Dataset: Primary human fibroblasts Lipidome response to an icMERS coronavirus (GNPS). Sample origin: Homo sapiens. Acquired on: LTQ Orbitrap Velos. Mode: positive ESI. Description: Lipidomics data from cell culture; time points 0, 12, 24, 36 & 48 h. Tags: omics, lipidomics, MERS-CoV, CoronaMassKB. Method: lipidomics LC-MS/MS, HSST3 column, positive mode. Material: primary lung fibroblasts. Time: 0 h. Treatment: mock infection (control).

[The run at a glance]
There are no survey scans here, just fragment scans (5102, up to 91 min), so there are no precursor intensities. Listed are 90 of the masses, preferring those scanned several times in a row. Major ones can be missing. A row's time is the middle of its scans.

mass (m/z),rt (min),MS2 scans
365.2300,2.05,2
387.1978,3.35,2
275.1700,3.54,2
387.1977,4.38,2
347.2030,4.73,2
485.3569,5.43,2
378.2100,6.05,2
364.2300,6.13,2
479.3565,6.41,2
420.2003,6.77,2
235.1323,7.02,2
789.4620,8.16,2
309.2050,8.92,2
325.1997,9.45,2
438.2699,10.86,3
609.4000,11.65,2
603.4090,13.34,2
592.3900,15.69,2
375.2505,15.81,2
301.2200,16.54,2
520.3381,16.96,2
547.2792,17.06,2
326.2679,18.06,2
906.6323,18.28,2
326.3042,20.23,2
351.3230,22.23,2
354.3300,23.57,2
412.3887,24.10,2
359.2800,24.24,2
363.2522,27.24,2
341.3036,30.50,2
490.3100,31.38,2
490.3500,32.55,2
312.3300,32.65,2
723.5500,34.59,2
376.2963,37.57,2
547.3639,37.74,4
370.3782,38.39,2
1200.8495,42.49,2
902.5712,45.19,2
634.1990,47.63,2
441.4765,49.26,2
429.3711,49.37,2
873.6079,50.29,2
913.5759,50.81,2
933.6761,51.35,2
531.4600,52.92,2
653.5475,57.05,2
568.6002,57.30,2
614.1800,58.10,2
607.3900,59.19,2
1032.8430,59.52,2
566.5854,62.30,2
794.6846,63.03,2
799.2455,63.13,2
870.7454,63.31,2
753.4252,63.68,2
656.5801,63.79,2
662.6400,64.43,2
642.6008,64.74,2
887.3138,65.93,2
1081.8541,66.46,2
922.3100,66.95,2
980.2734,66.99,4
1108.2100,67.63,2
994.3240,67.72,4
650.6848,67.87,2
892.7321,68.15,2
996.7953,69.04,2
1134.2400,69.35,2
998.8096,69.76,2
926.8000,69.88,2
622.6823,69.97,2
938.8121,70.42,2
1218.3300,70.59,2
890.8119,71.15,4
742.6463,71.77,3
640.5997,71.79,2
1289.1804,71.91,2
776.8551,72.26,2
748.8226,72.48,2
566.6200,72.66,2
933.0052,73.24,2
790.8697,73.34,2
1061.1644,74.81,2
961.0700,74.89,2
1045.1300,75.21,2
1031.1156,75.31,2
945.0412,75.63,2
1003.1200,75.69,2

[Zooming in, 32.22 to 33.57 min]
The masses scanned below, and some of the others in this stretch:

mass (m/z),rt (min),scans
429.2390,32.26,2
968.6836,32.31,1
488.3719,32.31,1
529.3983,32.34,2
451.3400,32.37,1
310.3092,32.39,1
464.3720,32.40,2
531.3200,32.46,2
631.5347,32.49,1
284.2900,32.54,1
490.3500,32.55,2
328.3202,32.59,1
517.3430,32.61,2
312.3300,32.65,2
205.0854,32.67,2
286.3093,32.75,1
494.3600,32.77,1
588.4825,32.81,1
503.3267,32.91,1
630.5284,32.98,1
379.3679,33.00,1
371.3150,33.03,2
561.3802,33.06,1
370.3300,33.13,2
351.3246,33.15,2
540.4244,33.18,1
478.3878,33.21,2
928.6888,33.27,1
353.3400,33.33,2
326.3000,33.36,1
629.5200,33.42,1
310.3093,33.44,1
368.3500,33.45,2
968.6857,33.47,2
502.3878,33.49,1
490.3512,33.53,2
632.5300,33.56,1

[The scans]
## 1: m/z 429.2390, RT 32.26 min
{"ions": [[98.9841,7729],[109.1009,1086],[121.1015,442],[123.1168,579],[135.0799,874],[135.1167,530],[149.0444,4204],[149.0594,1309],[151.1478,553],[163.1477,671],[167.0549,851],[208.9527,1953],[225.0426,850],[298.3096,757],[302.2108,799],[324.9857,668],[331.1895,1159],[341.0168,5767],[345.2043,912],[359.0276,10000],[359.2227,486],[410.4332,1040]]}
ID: Reads as siloxane background ion.

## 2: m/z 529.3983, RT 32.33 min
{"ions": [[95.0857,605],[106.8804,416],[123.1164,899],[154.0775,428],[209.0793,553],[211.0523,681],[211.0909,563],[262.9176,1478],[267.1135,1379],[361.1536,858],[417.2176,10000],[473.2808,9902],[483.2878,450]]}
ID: The ion is C32H53N2O4+. This ion alone may not settle the call. Some main peaks are unassigned, so the spectrum may be mixed.

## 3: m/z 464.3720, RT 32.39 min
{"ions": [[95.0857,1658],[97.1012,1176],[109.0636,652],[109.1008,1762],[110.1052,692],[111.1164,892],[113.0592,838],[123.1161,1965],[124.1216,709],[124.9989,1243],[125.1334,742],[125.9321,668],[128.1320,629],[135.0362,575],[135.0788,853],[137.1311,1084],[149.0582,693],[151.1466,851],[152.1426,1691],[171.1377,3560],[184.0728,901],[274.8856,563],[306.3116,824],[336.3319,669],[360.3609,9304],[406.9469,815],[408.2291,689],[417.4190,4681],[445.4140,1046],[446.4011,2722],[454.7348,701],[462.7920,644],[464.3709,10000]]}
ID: Tentative composition C28H50NO4+.
Assigned peaks:
- 95.0857: C7H11+
- 97.1012: C7H13+
- 109.0636: C7H9O+
- 109.1008: C8H13+
- 111.1164: C8H15+
- 113.0592: C6H9O2+
- 123.1161: C9H15+
- 152.1426: C10H18N+
- 171.1377: C10H19O2+
- 360.3609: C25H46N+
- 464.3709: C28H50NO4+ precursor

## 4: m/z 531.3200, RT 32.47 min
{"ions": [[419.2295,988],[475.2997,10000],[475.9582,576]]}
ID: Tentative composition C34H39N6+. A better scan would help confirm this.
Assigned peaks:
- 475.2997: C33H37N3+•

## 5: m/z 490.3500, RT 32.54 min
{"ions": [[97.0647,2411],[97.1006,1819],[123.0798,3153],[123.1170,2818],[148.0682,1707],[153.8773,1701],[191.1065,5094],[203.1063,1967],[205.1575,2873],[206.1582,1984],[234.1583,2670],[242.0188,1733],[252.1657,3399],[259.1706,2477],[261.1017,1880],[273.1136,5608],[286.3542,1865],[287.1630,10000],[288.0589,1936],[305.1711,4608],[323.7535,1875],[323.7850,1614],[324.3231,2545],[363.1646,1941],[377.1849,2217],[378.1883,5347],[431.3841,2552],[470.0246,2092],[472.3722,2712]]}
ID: Tentative composition C29H48NO5+.

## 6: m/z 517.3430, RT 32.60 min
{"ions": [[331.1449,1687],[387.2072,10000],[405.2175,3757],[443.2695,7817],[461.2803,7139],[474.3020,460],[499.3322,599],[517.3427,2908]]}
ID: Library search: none. Tentative formulas, best first: C33H45N2O3+, score 0.13. Losses from the precursor: C4H8 to 461.2803.

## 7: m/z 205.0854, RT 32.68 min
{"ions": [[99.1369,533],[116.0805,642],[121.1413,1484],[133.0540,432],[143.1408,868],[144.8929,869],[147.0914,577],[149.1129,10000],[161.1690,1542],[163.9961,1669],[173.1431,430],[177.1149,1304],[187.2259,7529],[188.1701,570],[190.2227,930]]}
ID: Tentative composition C12H13O3+. A better scan would help confirm this. Some main peaks are unassigned, so the spectrum may be mixed.

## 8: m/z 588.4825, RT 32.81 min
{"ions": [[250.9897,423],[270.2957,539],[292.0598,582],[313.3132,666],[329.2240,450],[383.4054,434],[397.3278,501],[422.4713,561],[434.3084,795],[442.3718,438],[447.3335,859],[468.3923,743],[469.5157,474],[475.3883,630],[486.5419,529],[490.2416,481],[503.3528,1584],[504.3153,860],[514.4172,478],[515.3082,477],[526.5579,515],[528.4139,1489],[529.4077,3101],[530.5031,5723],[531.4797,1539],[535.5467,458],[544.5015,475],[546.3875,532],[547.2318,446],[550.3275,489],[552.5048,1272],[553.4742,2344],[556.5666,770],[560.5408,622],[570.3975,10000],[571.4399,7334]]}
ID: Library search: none. No confident formula. Losses from the precursor: HCl to 552.5048, C3H9N to 529.4077.

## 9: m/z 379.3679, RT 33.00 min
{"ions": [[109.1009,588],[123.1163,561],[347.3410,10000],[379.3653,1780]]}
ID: Tentative composition C24H47N2O+.
Assigned peaks:
- 109.1009: C8H13+
- 123.1163: C9H15+
- 347.3410: C23H43N2+ loss of CH4O
- 379.3653: C24H47N2O+ precursor

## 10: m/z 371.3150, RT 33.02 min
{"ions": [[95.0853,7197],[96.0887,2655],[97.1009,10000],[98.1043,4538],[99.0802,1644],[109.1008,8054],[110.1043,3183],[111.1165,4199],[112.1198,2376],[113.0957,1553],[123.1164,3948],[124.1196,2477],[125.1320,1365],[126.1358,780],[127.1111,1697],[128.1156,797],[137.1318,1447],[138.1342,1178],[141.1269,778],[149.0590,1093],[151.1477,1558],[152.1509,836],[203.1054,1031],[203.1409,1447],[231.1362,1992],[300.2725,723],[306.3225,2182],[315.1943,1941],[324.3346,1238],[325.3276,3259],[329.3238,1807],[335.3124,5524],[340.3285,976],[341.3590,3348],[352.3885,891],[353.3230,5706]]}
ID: Tentative composition C22H43O4+. A better scan would help confirm this.

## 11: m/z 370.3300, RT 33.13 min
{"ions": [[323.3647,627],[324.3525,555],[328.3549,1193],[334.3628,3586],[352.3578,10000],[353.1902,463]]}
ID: The ion is C22H44NO3+. A better scan would help confirm this. Some main peaks are unassigned, so the spectrum may be mixed.

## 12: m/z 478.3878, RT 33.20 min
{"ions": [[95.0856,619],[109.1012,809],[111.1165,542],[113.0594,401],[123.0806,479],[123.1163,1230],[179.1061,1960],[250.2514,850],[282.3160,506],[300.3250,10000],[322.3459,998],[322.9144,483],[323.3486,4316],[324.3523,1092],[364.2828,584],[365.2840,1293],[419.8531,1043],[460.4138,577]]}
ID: Tentative composition C29H52NO4+.
Assigned peaks:
- 95.0856: C7H11+
- 109.1012: C8H13+
- 111.1165: C8H15+
- 113.0594: C6H9O2+
- 123.0806: C8H11O+
- 123.1163: C9H15+
- 179.1061: C11H15O2+
- 250.2514: C17H32N+
- 282.3160: C19H40N+
- 300.3250: C19H42NO+
- 322.3459: C22H44N+
- 364.2828: C22H38NO3+
- 365.2840: C26H37O+

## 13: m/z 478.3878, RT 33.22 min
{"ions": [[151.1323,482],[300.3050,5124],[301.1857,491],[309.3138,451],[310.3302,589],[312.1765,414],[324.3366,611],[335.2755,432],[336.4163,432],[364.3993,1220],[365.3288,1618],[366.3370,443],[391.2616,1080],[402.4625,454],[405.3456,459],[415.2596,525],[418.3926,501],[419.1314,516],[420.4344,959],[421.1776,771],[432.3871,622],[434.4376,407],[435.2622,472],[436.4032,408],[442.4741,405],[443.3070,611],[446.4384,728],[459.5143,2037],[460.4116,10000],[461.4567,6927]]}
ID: Tentative composition C29H52NO4+. A better scan would help confirm this.

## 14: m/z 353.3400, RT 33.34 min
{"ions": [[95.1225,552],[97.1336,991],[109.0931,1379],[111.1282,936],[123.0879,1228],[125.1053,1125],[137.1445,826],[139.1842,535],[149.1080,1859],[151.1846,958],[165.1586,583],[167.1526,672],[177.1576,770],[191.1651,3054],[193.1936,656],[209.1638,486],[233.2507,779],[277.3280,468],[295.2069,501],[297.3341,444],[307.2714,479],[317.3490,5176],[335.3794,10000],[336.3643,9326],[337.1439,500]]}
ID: The ion is C23H45O2+. A better scan would help confirm this. Some main peaks are unassigned, so the spectrum may be mixed.

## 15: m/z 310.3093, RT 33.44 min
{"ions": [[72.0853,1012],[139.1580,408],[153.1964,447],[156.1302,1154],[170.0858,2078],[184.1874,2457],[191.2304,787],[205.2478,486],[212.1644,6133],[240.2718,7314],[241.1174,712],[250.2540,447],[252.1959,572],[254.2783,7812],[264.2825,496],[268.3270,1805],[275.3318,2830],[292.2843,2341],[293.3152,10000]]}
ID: Tentative composition C20H40NO+. A better scan would help confirm this. Some main peaks are unassigned, so the spectrum may be mixed.

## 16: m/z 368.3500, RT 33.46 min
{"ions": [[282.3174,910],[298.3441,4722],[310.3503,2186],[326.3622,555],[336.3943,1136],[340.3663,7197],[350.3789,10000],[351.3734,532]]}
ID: Tentative composition C23H46NO2+. A better scan would help confirm this. Some main peaks are unassigned, so the spectrum may be mixed.

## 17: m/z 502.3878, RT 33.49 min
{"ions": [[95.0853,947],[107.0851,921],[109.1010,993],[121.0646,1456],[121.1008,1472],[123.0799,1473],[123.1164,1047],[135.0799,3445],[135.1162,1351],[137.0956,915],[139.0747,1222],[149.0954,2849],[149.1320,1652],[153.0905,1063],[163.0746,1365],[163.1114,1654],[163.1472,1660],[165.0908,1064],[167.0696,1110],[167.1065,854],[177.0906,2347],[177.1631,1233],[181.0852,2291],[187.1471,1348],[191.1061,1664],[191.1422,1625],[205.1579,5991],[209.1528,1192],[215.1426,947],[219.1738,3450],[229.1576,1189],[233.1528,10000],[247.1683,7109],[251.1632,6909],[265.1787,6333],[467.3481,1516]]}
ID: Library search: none. Tentative formulas, best first: C31H52NO4+, score 0.80; C28H56NO4S+, score 0.15. If C31H52NO4+: assigned ions: 467.3481 C31H47O3+, 265.1787 C16H25O3+, 251.1632 C15H23O3+, 247.1683 C16H23O2+, 233.1528 C15H21O2+, 229.1576 C16H21O+, 219.1738 C15H23O+, 215.1426 C15H19O+, 209.1528 C13H21O2+, 205.1579 C14H21O+, 191.1422 C13H19O+, 191.1061 C12H15O2+, 187.1471 C14H19+, 181.0852 C10H13O3+, 177.1631 C13H21+, 177.0906 C11H13O2+, 167.1065 C10H15O2+, 167.0696 C9H11O3+, 165.0908 C10H13O2+, 163.1472 C12H19+, 163.1114 C11H15O+, 163.0746 C10H11O2+, 153.0905 C9H13O2+, 149.1320 C11H17+, 149.0954 C10H13O+, 139.0747 C8H11O2+, 137.0956 C9H13O+, 135.1162 C10H15+, 135.0799 C9H11O+, 123.1164 C9H15+, 123.0799 C8H11O+, 121.1008 C9H13+, 121.0646 C8H9O+, 109.1010 C8H13+, 107.0851 C8H11+, 95.0853 C7H11+.

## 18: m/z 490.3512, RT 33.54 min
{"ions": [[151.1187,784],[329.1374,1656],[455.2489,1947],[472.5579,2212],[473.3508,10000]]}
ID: Tentative composition C29H48NO5+. A better scan would help confirm this.
Assigned peaks:
- 473.3508: C29H47NO4+•

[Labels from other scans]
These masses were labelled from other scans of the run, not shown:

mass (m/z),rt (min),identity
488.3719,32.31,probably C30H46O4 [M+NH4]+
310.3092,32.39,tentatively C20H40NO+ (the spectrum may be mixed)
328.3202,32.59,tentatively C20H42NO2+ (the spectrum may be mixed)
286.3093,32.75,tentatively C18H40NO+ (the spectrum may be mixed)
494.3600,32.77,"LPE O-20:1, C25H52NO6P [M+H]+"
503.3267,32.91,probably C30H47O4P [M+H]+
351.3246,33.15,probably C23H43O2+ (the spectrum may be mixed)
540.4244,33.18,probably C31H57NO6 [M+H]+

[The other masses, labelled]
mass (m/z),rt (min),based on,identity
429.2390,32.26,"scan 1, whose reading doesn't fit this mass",not assigned
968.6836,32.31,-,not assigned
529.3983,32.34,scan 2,probably C32H53N2O4+ (the spectrum may be mixed)
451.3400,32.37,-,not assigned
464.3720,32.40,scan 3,tentatively C28H50NO4+
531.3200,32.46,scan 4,tentatively C34H39N6+
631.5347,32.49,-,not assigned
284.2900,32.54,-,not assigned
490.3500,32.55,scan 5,tentatively C29H48NO5+
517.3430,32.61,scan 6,not assigned
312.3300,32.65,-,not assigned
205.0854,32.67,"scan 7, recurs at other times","tentatively C12H13O3+ (the spectrum may be mixed) (perhaps background, or a peak's tail)"
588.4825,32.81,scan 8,not assigned
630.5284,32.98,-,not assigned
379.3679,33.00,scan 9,tentatively C24H47N2O+
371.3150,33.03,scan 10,tentatively C22H43O4+
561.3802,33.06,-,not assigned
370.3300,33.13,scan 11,probably C22H44NO3+ (the spectrum may be mixed)
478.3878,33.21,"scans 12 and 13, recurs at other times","tentatively C29H52NO4+ (perhaps background, or a peak's tail)"
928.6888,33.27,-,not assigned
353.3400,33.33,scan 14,probably C23H45O2+ (the spectrum may be mixed)
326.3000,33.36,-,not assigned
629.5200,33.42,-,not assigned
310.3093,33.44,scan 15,tentatively C20H40NO+ (the spectrum may be mixed)
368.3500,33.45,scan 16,tentatively C23H46NO2+ (the spectrum may be mixed)
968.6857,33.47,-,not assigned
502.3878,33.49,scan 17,not assigned
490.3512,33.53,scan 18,tentatively C29H48NO5+
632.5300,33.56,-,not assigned